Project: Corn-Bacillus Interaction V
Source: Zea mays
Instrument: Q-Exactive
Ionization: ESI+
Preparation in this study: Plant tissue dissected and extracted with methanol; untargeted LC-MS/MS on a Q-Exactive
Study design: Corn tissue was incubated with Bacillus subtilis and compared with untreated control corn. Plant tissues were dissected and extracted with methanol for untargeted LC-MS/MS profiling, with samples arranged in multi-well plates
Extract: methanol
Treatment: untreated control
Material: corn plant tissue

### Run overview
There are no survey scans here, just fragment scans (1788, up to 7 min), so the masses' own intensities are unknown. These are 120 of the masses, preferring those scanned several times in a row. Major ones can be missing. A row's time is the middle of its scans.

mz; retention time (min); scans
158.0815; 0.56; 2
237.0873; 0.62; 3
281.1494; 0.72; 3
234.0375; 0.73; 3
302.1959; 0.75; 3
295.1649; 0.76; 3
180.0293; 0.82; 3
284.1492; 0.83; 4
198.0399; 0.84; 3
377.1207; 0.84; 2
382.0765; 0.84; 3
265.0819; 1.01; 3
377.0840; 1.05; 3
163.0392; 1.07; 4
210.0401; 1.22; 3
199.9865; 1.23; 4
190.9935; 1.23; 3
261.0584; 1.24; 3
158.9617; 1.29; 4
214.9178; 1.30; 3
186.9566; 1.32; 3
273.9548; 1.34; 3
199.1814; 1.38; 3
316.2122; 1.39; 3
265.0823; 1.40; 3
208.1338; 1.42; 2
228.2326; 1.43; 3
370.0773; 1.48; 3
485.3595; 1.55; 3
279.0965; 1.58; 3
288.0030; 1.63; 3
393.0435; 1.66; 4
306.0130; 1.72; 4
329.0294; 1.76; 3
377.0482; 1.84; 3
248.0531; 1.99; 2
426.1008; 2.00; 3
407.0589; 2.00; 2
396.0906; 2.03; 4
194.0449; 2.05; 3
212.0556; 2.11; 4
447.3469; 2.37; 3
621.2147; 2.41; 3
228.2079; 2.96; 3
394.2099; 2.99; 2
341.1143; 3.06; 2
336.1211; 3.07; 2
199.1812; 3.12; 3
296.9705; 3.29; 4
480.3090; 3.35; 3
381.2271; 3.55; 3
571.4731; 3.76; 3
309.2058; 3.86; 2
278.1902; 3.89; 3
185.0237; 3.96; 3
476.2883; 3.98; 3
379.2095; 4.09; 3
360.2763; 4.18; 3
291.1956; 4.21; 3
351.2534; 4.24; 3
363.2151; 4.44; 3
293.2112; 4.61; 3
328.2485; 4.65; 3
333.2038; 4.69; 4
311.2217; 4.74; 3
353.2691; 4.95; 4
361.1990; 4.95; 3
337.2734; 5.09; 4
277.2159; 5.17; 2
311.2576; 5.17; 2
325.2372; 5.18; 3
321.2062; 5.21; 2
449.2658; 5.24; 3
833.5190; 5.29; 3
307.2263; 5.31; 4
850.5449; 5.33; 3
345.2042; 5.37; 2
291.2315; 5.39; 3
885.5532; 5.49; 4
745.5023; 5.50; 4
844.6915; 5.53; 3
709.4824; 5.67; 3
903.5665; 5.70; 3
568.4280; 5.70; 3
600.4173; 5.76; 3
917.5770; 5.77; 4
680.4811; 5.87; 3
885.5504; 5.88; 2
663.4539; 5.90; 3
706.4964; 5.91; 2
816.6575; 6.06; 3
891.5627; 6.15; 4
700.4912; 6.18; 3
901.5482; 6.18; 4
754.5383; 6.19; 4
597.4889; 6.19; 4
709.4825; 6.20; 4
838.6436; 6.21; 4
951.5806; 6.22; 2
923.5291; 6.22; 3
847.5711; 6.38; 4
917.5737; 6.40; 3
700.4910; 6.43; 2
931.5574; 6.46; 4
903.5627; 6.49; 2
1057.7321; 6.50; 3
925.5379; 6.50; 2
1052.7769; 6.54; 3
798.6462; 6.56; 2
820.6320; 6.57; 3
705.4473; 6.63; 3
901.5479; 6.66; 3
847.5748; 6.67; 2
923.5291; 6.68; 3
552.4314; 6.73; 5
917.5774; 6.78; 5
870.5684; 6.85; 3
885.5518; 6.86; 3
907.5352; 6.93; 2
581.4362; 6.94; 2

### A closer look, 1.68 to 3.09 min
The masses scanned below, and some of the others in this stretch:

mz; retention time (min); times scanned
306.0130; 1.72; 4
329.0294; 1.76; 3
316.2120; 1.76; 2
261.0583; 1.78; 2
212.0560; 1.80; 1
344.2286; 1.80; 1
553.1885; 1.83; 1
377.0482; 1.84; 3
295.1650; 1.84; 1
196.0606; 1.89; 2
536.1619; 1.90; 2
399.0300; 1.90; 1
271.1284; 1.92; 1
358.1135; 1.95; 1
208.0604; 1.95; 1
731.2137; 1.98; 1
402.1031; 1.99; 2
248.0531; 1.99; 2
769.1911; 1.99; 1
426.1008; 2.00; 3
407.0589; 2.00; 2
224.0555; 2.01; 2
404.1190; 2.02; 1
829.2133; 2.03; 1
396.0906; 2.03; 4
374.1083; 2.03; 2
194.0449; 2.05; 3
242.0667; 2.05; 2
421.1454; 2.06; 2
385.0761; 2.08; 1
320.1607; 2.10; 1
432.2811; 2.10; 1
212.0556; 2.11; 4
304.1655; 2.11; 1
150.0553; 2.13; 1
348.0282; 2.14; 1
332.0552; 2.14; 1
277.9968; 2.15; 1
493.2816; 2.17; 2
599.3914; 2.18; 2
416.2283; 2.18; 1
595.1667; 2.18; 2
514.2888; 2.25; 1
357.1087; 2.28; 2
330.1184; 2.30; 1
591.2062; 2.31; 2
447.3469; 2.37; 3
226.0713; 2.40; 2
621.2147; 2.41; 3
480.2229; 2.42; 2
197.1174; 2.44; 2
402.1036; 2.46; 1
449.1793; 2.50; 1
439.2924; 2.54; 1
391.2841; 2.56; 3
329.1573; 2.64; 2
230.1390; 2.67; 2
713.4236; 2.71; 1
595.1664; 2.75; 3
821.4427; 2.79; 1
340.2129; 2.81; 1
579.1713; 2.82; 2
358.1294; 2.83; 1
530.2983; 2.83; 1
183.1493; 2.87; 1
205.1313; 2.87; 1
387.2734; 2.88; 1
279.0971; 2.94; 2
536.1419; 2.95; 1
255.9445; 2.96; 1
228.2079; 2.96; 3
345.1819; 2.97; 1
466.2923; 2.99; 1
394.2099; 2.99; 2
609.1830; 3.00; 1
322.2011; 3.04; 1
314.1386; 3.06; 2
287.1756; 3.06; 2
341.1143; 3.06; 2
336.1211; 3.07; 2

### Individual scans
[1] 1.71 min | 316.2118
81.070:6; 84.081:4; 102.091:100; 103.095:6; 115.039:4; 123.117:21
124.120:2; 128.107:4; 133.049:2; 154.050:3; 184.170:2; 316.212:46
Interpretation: Likely formula C16H29NO5 ([M+H]+, ion C16H30NO5+).
Structure candidates for C16H29NO5 [M+H]+, most likely first:
- COC(=O)CCC(=O)OCCN1C(C)(C)CC(O)CC1(C)C (0.11)
- CC1(C)CC(OC(=O)CCCC(=O)O)CC(C)(C)N1CCO (in silico) (0.03)
- COC(=O)CCC(=O)OC1CC(C)(C)N(CCO)C(C)(C)C1 (in silico) (0.03)
- something else (0.83)
Annotated peaks:
- 316.212 C16H30NO5+ precursor
- 123.117 C9H15+ loss of C7H15NO5
- 102.091 C5H12NO+
- 81.070 C6H9+

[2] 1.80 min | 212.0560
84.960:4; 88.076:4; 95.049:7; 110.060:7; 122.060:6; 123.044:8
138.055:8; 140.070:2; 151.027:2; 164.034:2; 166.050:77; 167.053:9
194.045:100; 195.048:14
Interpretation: The ion is C9H10NO5+.
Annotated peaks:
- 194.045 C9H8NO4+ loss of H2O
- 166.050 C8H8NO3+ loss of CH2O2
- 138.055 C7H8NO2+ loss of C2H2O3
- 123.044 C7H7O2+ loss of C2H3NO3
- 122.060 C7H8NO+ loss of C2H2O4
- 110.060 C6H8NO+ loss of C3H2O4
- 95.049 C6H7O+ loss of C3H3NO4

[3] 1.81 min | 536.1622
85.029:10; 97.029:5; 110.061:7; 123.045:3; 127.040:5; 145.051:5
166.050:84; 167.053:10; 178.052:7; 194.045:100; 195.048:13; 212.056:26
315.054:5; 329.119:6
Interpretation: Likely formula C21H29NO15 ([M+H]+, ion C21H30NO15+). Class: Benzoxazines.
Structure candidates for C21H29NO15 [M+H]+, most likely first:
- DIBOA dihexose, COc1ccc2c(c1)OC(OC1OC(CO)C(O)C(OC3OC(CO)C(O)C(O)C3O)C1O)C(=O)N2O (0.14)
- COc1ccc2c(c1)OC(OC1OC(CO)C(OC3OC(CO)C(O)C(O)C3O)C(O)C1O)C(=O)N2O (in silico) (0.04)
- something else (0.82)
Annotated peaks:
- 212.056 C9H10NO5+
- 194.045 C9H8NO4+
- 166.050 C8H8NO3+
- 97.029 C5H5O2+
- 85.029 C4H5O2+

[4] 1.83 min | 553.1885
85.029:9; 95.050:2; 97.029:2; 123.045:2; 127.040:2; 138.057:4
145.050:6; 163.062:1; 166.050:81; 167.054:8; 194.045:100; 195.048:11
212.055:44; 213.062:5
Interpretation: Elutes with scan 3, and the two masses fit one molecule, C21H29NO15, as [M+H]+ there and [M+NH4]+ here. [M+NH4]+ of C21H29NO15; a weak lead is DIBOA dihexose, COc1ccc2c(c1)OC(OC1OC(CO)C(O)C(OC3OC(CO)C(O)C(O)C3O)C1O)C(=O)N2O or something close to it.
Structure candidates for C21H29NO15 [M+NH4]+, most likely first:
- DIBOA dihexose, COc1ccc2c(c1)OC(OC1OC(CO)C(O)C(OC3OC(CO)C(O)C(O)C3O)C1O)C(=O)N2O (0.26)
- COc1ccc2c(c1)OC(OC1OC(CO)C(O)C(O)C1O)C(=O)N2OC1OC(CO)C(O)C(O)C1O (0.13)
- COc1ccc2c(c1)OC(OC1OC(COC3OC(CO)C(O)C(O)C3O)C(O)C(O)C1O)C(=O)N2O (in silico) (0.05)
- COc1ccc2c(c1)OC(OC1OC(CO)C(OC3OC(CO)C(O)C(O)C3O)C(O)C1O)C(=O)N2O (in silico) (0.03)
- DIMBOA + O-Hex-Hex, COc1ccc2c(c1)OC(OC1OC(CO)C(O)C(O)C1OC1OC(CO)C(O)C(O)C1O)C(=O)N2O (in silico) (0.03)
- something else (0.50)
Annotated peaks:
- 212.055 C9H10NO5+
- 194.045 C9H8NO4+
- 166.050 C8H8NO3+
- 145.050 C6H9O4+
- 85.029 C4H5O2+

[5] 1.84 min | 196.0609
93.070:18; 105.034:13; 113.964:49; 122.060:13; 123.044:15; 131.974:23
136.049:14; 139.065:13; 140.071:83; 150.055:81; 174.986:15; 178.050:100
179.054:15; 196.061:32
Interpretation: Likely formula C9H9NO4 ([M+H]+, ion C9H10NO4+).
Structure candidates for C9H9NO4 [M+H]+, most likely first:
- 2-Hydroxy-7-methoxy-2H-1,4-benzoxazin-3(4H)-one, COc1ccc2c(c1)OC(O)C(=O)N2 (0.42)
- something else (0.58)
Annotated peaks:
- 196.061 C9H10NO4+ precursor
- 178.050 C9H8NO3+ loss of H2O
- 150.055 C8H8NO2+ loss of CH2O2
- 140.071 C7H10NO2+ loss of C2O2
- 123.044 C7H7O2+ loss of C2H3NO2
- 122.060 C7H8NO+ loss of C2H2O3
- 105.034 C7H5O+ loss of C2H5NO3
- 93.070 C7H9+ loss of C2HNO4

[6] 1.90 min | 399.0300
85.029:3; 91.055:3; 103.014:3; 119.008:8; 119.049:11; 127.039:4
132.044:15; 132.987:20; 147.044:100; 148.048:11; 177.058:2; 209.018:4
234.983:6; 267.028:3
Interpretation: Tentative formulas, best first: C14H11N2O12+, score 0.18. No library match.

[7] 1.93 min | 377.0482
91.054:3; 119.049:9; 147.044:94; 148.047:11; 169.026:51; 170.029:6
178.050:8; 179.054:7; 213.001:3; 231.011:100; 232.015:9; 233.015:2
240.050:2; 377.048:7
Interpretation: [M+Na]+ of C15H14O10; best candidate, uncertain: O=C(O)CC(O)(C(=O)O)C(OC(=O)C=Cc1ccc(O)cc1)C(=O)O.
Structure candidates for C15H14O10 [M+Na]+, most likely first:
- O=C(O)CC(O)(C(=O)O)C(OC(=O)C=Cc1ccc(O)cc1)C(=O)O (0.61)
- something else (0.39)
Annotated peaks:
- 377.048 C15H14NaO10+ precursor
- 231.011 C6H8NaO8+ loss of C9H6O2
- 169.026 C9H6NaO2+
- 147.044 C9H7O2+
- 119.049 C8H7O+

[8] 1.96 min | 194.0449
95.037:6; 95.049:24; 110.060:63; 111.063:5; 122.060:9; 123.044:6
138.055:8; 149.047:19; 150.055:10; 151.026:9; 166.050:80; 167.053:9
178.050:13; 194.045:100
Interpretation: The ion is C9H8NO4+. May be an in-source fragment.
Annotated peaks:
- 194.045 C9H8NO4+ precursor
- 166.050 C8H8NO3+ loss of CO
- 151.026 C7H5NO3+•
- 150.055 C8H8NO2+ loss of CO2
- 149.047 C8H7NO2+•
- 138.055 C7H8NO2+ loss of C2O2
- 123.044 C7H7O2+ loss of C2HNO2
- 122.060 C7H8NO+ loss of C2O3
- 110.060 C6H8NO+ loss of C3O3
- 95.049 C6H7O+ loss of C3HNO3

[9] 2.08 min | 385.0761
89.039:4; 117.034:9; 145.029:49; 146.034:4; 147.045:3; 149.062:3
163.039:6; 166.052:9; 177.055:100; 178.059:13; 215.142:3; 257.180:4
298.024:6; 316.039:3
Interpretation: Ion formula probably C16H17O11+. Another ion of the same compound would help confirm this.
Annotated peaks:
- 177.055 C10H9O3+
- 163.039 C9H7O3+
- 145.029 C9H5O2+
- 117.034 C8H5O+
- 89.039 C7H5+

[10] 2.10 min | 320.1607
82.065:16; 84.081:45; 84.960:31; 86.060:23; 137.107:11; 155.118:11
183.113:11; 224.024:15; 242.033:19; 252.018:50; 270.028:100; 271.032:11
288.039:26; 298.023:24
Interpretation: The ion is C16H22N3O4+. This scan alone may not settle the call. Much of the strong signal is not assigned to this ion.

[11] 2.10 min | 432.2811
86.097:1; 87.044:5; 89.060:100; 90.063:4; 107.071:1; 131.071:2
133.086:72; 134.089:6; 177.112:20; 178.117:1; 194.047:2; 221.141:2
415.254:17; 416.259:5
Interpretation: Likely Nonaethylene glycol, OCCOCCOCCOCCOCCOCCOCCOCCOCCO (C18H38O10, [M+NH4]+).
Structure candidates for C18H38O10 [M+NH4]+, most likely first:
- Nonaethylene glycol, OCCOCCOCCOCCOCCOCCOCCOCCOCCO (0.88)
- something else (0.12)
Annotated peaks:
- 415.254 C18H39O10+ loss of NH3
- 177.112 C8H17O4+ (piece *CCOCCOCCOCCO)
- 133.086 C6H13O3+ (piece *CCOCCOCCO)
- 89.060 C4H9O2+ (piece *CCOCCO)
- 87.044 C4H7O2+

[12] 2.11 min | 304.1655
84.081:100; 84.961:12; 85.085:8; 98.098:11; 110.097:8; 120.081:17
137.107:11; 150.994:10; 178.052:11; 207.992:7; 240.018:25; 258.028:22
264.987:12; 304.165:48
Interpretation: Likely formula C16H21N3O3 ([M+H]+, ion C16H22N3O3+). This scan alone may not settle the call.
Structure candidates for C16H21N3O3 [M+H]+, most likely first:
- tryptophylvaline, CC(C)C(NC(=O)C(N)Cc1c[nH]c2ccccc12)C(=O)O (0.40)
- Val-trp, CC(C)C(N)C(=O)NC(Cc1c[nH]c2ccccc12)C(=O)O (0.08)
- something else (0.52)
Annotated peaks:
- 304.165 C16H22N3O3+ precursor
- 137.107 C8H13N2+ loss of C8H9NO3
- 120.081 C8H10N+ loss of C8H12N2O3
- 110.097 C7H12N+ loss of C9H10N2O3
- 84.081 C5H10N+

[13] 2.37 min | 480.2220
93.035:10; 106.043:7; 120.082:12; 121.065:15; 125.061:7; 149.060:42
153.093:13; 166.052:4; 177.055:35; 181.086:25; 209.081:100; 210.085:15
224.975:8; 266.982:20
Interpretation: Ion formula probably C24H34NO9+. This scan alone may not settle the call.
Annotated peaks:
- 209.081 C11H13O4+
- 181.086 C10H13O3+
- 177.055 C10H9O3+
- 149.060 C9H9O2+
- 125.061 C7H9O2+
- 121.065 C8H9O+
- 93.035 C6H5O+

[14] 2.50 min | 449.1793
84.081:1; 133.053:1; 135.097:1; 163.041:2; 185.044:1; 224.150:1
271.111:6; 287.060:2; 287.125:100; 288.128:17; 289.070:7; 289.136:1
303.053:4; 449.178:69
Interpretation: Likely formula C21H30O9 ([M+Na]+, ion C21H30NaO9+).
Annotated peaks:
- 449.178 C21H30NaO9+ precursor
- 287.125 C15H20NaO4+ loss of C6H10O5

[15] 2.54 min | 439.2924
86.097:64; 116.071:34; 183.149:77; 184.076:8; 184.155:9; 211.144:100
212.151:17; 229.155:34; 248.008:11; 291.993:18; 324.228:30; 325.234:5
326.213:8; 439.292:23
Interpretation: Likely formula C22H38N4O5 ([M+H]+, ion C22H39N4O5+).
Structure candidates for C22H38N4O5 [M+H]+, most likely first:
- CC(C)CC(N)C(=O)N1CCCC1C(=O)NC(CC(C)C)C(=O)N1CCCC1C(=O)O (in silico) (0.07)
- CCC(C)C(N)C(=O)N1CCCC1C(=O)NC(CC(C)C)C(=O)N1CCCC1C(=O)O (in silico) (0.04)
- CCC(C)C(NC(=O)C1CCCN1C(=O)C(N)CC(C)C)C(=O)N1CCCC1C(=O)O (in silico) (0.03)
- something else (0.86)
Annotated peaks:
- 439.292 C22H39N4O5+ precursor
- 326.213 C21H28NO2+
- 324.228 C17H30N3O3+ loss of C5H9NO2
- 229.155 C11H21N2O3+
- 211.144 C11H19N2O2+
- 184.076 C12H10NO+
- 183.149 C10H19N2O+
- 116.071 C5H10NO2+
- 86.097 C5H12N+

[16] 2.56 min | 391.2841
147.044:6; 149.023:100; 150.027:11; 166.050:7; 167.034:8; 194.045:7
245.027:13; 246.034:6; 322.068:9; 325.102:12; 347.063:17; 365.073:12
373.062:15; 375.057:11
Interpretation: Likely formula C24H38O4 ([M+H]+, ion C24H39O4+).
Annotated peaks:
- 167.034 C8H7O4+
- 149.023 C8H5O3+
- 147.044 C9H7O2+

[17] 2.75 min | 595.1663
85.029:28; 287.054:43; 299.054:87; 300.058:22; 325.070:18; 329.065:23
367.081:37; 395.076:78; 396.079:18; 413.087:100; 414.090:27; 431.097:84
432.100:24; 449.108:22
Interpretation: The ion is C27H31O15+.
Annotated peaks:
- 449.108 C21H21O11+ loss of C6H10O4
- 431.097 C21H19O10+ loss of C6H12O5
- 413.087 C21H17O9+ loss of C6H14O6
- 367.081 C20H15O7+
- 329.065 C17H13O7+
- 325.070 C18H13O6+
- 299.054 C16H11O6+
- 287.054 C15H11O6+
- 85.029 C4H5O2+

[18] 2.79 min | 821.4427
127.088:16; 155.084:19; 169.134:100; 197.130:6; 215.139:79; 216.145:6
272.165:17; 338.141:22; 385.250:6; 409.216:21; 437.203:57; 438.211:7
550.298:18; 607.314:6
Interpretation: Likely formula C38H60N8O12 ([M+H]+, ion C38H61N8O12+).
Structure candidates for C38H60N8O12 [M+H]+, most likely first:
- CC(C)CC(NC(=O)C(NC(=O)C1CCCN1C(=O)C(CCC(=O)O)NC(=O)C1CCC(=O)N1)C(C)C)C(=O)NCC(=O)N1CCCC1C(=O)NC(C(=O)O)C(C)C (in silico) (0.17)
- something else (0.83)
Annotated peaks:
- 607.314 C32H47O11+
- 385.250 C23H33N2O3+
- 272.165 C17H22NO2+
- 215.139 C10H19N2O3+
- 169.134 C9H17N2O+

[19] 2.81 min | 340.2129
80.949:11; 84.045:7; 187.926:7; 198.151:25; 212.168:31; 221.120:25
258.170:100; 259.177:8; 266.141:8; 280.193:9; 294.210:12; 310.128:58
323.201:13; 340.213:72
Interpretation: Fragments with one fitting formula: 84.045 C4H6NO+. No confident formula. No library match.

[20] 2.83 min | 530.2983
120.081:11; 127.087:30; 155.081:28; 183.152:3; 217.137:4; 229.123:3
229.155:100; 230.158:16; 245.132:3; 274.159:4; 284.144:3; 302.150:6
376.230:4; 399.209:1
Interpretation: Likely formula C27H39N5O6 ([M+H]+, ion C27H40N5O6+).
Structure candidates for C27H39N5O6 [M+H]+, most likely first:
- CCC(C)C(NC(=O)C1CCCN1C(=O)C(Cc1ccccc1)NC(=O)C1CCCN1C(=O)CN)C(=O)O (0.49)
- CC(C)CC(NC(=O)C1CCCN1C(=O)C(Cc1ccccc1)NC(=O)C1CCCN1C(=O)CN)C(=O)O (0.21)
- something else (0.30)
Annotated peaks:
- 302.150 C16H20N3O3+
- 229.155 C11H21N2O3+
- 155.081 C7H11N2O2+
- 127.087 C6H11N2O+
- 120.081 C8H10N+

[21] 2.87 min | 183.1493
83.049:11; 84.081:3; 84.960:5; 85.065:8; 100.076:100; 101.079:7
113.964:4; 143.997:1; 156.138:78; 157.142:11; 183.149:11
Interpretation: Likely formula C10H18N2O ([M+H]+, ion C10H19N2O+).
Annotated peaks:
- 183.149 C10H19N2O+ precursor
- 156.138 C9H18NO+ loss of HCN
- 100.076 C5H10NO+ loss of C5H9N
- 85.065 C5H9O+ loss of C5H10N2
- 83.049 C5H7O+ loss of C5H12N2

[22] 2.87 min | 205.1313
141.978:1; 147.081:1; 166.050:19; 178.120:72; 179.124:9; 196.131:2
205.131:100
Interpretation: Comes out with scan 21, and together they fit one molecule, C10H18N2O, as [M+H]+ there and [M+Na]+ here. That would make the ion C10H18N2NaO+.
Annotated peaks:
- 205.131 C10H18N2NaO+ precursor
- 178.120 C9H17NNaO+ loss of HCN

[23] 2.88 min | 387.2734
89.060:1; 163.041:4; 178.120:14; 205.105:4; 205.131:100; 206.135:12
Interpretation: Appears at about the same time as scan 21, and together they fit one molecule, C10H18N2O, as [M+H]+ there and [2M+Na]+ here. That would make the ion C20H36N4NaO2+.
Annotated peaks:
- 205.131 C10H18N2NaO+ loss of C10H18N2O
- 178.120 C9H17NNaO+

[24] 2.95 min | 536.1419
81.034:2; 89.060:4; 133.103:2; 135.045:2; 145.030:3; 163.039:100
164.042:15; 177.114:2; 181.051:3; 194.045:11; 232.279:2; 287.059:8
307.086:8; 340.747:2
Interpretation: Likely formula C24H22O13 ([M+NH4]+, ion C24H26NO13+).
Annotated peaks:
- 194.045 C9H8NO4+
- 163.039 C9H7O3+

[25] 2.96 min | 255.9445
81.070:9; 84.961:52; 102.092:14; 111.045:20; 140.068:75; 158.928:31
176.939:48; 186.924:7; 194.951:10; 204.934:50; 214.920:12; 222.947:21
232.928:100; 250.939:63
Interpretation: Reads as inorganic or metal-containing ion.

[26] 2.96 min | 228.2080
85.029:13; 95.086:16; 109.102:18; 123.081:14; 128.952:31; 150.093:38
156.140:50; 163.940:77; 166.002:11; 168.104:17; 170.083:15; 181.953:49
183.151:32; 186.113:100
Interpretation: Ion formula probably C12H26N3O+. This scan alone may not settle the call.

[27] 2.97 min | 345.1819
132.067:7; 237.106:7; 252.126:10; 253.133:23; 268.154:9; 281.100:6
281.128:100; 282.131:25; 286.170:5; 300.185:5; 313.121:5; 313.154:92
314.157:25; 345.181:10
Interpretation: Likely formula C19H24N2O4 ([M+H]+, ion C19H25N2O4+).
Annotated peaks:
- 345.181 C19H25N2O4+ precursor
- 313.154 C18H21N2O3+ loss of CH4O
- 281.128 C17H17N2O2+
- 268.154 C14H22NO4+ loss of C5H3N
- 253.133 C16H17N2O+ loss of C3H8O3
- 252.126 C16H16N2O+•

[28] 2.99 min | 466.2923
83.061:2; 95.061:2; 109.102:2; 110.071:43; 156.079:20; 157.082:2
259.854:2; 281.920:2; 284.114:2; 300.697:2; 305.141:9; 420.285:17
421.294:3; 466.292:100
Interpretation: Mass differences fit CH2O2 to 420.285. Tentative formulas, best first: C24H40N3O6+, score 0.56. Top candidate: [M+H]+ of C24H39N3O6. Assuming C24H40N3O6+: fragments: 420.285 C23H38N3O4+, 284.114 C13H18NO6+, 110.071 C5H8N3+, 109.102 C8H13+, 95.061 C5H7N2+, 83.061 C4H7N2+. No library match.

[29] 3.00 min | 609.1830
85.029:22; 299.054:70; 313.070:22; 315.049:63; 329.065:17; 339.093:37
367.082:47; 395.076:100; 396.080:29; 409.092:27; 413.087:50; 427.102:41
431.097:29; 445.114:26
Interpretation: [M+H]+ of C28H32O15. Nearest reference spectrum Diosmin, COc1ccc(-c2cc(=O)c3c(O)cc(OC4OC(COC5OC(C)C(O)C(O)C5O)C(O)C(O)C4O)cc3o2)cc1O; the fit is partial, so an isomer is as likely.
Annotated peaks:
- 445.114 C22H21O10+ loss of C6H12O5
- 431.097 C21H19O10+ loss of C7H14O5
- 413.087 C21H17O9+ loss of C7H16O6
- 367.082 C20H15O7+
- 339.093 C12H19O11+
- 329.065 C17H13O7+

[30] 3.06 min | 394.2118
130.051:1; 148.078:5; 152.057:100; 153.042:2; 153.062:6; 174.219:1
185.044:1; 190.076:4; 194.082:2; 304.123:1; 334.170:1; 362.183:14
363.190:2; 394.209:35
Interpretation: Likely formula C18H27N5O5 ([M+H]+, ion C18H28N5O5+).
Structure candidates for C18H27N5O5 [M+H]+, most likely first:
- CCCCCCCC(=O)Nc1nc2c(ncn2C2CC(O)C(CO)O2)c(=O)[nH]1 (in silico) (0.15)
- CCCCCCCC(=O)C1(n2cnc3c(=O)[nH]c(N)nc32)CC(O)C(CO)O1 (0.04)
- Nc1nc2c(ncn2CCC(CO)(CO)COC(=O)C2CCCCC2)c(=O)[nH]1 (0.04)
- something else (0.77)
Annotated peaks:
- 394.209 C18H28N5O5+ precursor
- 362.183 C17H24N5O4+ loss of CH4O
- 152.057 C5H6N5O+

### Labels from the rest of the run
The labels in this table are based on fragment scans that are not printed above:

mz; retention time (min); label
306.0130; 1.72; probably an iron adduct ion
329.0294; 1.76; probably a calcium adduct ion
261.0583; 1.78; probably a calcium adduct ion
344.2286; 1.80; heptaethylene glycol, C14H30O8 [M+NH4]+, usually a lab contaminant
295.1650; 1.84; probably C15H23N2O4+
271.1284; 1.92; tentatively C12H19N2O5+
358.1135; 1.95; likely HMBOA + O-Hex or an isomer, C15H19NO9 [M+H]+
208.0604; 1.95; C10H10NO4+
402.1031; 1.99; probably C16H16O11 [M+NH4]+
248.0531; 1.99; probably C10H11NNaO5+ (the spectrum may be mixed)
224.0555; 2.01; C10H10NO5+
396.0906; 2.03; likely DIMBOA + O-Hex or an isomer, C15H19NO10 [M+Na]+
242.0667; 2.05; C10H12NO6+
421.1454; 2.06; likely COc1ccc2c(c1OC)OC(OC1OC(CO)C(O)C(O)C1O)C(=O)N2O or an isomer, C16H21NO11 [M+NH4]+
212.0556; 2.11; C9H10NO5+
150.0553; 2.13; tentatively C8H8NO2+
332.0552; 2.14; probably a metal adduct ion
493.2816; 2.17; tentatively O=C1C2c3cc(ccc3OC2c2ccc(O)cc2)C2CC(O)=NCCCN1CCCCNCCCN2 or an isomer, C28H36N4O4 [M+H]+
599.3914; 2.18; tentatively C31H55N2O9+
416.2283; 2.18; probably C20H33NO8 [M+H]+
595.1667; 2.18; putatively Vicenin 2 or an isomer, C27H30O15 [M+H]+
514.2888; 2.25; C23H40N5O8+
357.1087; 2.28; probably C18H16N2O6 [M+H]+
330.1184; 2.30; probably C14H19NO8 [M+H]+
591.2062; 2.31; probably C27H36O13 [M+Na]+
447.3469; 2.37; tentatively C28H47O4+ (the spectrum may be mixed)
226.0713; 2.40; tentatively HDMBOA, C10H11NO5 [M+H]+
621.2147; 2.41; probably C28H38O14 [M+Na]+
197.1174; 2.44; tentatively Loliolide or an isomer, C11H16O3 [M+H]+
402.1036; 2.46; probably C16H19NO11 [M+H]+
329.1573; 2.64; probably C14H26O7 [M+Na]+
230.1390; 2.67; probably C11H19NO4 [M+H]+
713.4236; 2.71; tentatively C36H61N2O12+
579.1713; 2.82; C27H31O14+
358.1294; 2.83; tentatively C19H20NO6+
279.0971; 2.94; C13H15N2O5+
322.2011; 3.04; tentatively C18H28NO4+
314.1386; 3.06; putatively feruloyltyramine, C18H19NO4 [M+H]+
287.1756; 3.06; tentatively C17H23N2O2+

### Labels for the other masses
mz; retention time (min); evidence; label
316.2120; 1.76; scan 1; probably C16H29NO5 [M+H]+
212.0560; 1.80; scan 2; C9H10NO5+
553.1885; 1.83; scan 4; tentatively DIBOA dihexose or an isomer, C21H29NO15 [M+NH4]+
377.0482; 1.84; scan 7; tentatively O=C(O)CC(O)(C(=O)O)C(OC(=O)C=Cc1ccc(O)cc1)C(=O)O, C15H14O10 [M+Na]+
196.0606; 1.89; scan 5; probably C9H9NO4 [M+H]+
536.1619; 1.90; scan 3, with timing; probably [M+H]+ of the molecule that gives 553.1885 (tentatively DIBOA dihexose or an isomer)
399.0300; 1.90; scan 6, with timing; probably [M+2Na-H]+ of the molecule that gives 377.0482 (C15H14O10)
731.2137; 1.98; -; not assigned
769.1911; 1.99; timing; probably [2M+Na]+ of the molecule that gives 396.0906 (likely DIMBOA + O-Hex or an isomer)
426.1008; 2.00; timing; probably [M+Na]+ of the molecule that gives 421.1454 (C16H21NO11)
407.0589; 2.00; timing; probably [M+Na]+ of the molecule that gives 402.1031 (C16H16O11)
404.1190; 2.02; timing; probably [M+H]+ of the molecule that gives 421.1454 (C16H21NO11)
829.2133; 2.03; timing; probably [2M+Na]+ of the molecule that gives 421.1454 (C16H21NO11)
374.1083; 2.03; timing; probably [M+H]+ of the molecule that gives 396.0906 (likely DIMBOA + O-Hex or an isomer)
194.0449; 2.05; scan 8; C9H8NO4+
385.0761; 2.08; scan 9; tentatively C16H17O11+
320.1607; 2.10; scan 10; probably C16H22N3O4+ (the spectrum may be mixed)
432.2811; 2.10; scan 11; likely Nonaethylene glycol, C18H38O10 [M+NH4]+, usually a lab contaminant
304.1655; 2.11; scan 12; probably C16H21N3O3 [M+H]+
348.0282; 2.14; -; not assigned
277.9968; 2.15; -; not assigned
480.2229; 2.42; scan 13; tentatively C24H34NO9+
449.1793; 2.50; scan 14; probably C21H30O9 [M+Na]+
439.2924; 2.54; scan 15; probably C22H38N4O5 [M+H]+
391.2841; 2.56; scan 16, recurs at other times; probably C24H38O4 [M+H]+ (perhaps background, or a peak's tail)
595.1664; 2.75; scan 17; C27H31O15+
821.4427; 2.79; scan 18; probably C38H60N8O12 [M+H]+
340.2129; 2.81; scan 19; not assigned
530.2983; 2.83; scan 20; probably C27H39N5O6 [M+H]+
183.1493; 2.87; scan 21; probably C10H18N2O [M+H]+
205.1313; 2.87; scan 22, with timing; probably [M+Na]+ of the molecule that gives 183.1493 (C10H18N2O)
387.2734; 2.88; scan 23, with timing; probably [2M+Na]+ of the molecule that gives 183.1493 (C10H18N2O)
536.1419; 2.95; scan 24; probably C24H22O13 [M+NH4]+
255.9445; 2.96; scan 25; probably an inorganic or metal-containing ion
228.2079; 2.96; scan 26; tentatively C12H26N3O+
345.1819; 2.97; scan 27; probably C19H24N2O4 [M+H]+
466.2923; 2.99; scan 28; not assigned
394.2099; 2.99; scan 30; probably C18H27N5O5 [M+H]+
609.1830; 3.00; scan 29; tentatively Diosmin or an isomer, C28H32O15 [M+H]+
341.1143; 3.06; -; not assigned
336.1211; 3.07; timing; probably [M+Na]+ of the molecule that gives 314.1386 (putatively feruloyltyramine)

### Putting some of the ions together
- At 1.83 min, 2 masses probably come from one molecule, tentatively DIBOA dihexose or an isomer (C21H29NO15): 553.1885 [M+NH4]+ and 536.1619 [M+H]+.
- At 1.84 min, 2 masses probably come from one molecule, tentatively O=C(O)CC(O)(C(=O)O)C(OC(=O)C=Cc1ccc(O)cc1)C(=O)O (C15H14O10): 377.0482 [M+Na]+ and 399.0300 [M+2Na-H]+.
- At 1.99 min, 2 masses probably come from one molecule, C16H16O11: 402.1031 [M+NH4]+ and 407.0589 [M+Na]+.
- At 2.03 min, 3 masses probably come from one molecule, likely DIMBOA + O-Hex or an isomer (C15H19NO10): 396.0906 [M+Na]+, 374.1083 [M+H]+ and 769.1911 [2M+Na]+.
- At 2.06 min, 4 masses probably come from one molecule, likely COc1ccc2c(c1OC)OC(OC1OC(CO)C(O)C(O)C1O)C(=O)N2O or an isomer (C16H21NO11): 421.1454 [M+NH4]+, 404.1190 [M+H]+, 426.1008 [M+Na]+ and 829.2133 [2M+Na]+.
- At 2.87 min, 3 masses probably come from one molecule, C10H18N2O: 183.1493 [M+H]+, 205.1313 [M+Na]+ and 387.2734 [2M+Na]+.
- At 3.06 min, 2 masses probably come from one molecule, putatively feruloyltyramine (C18H19NO4): 314.1386 [M+H]+ and 336.1211 [M+Na]+.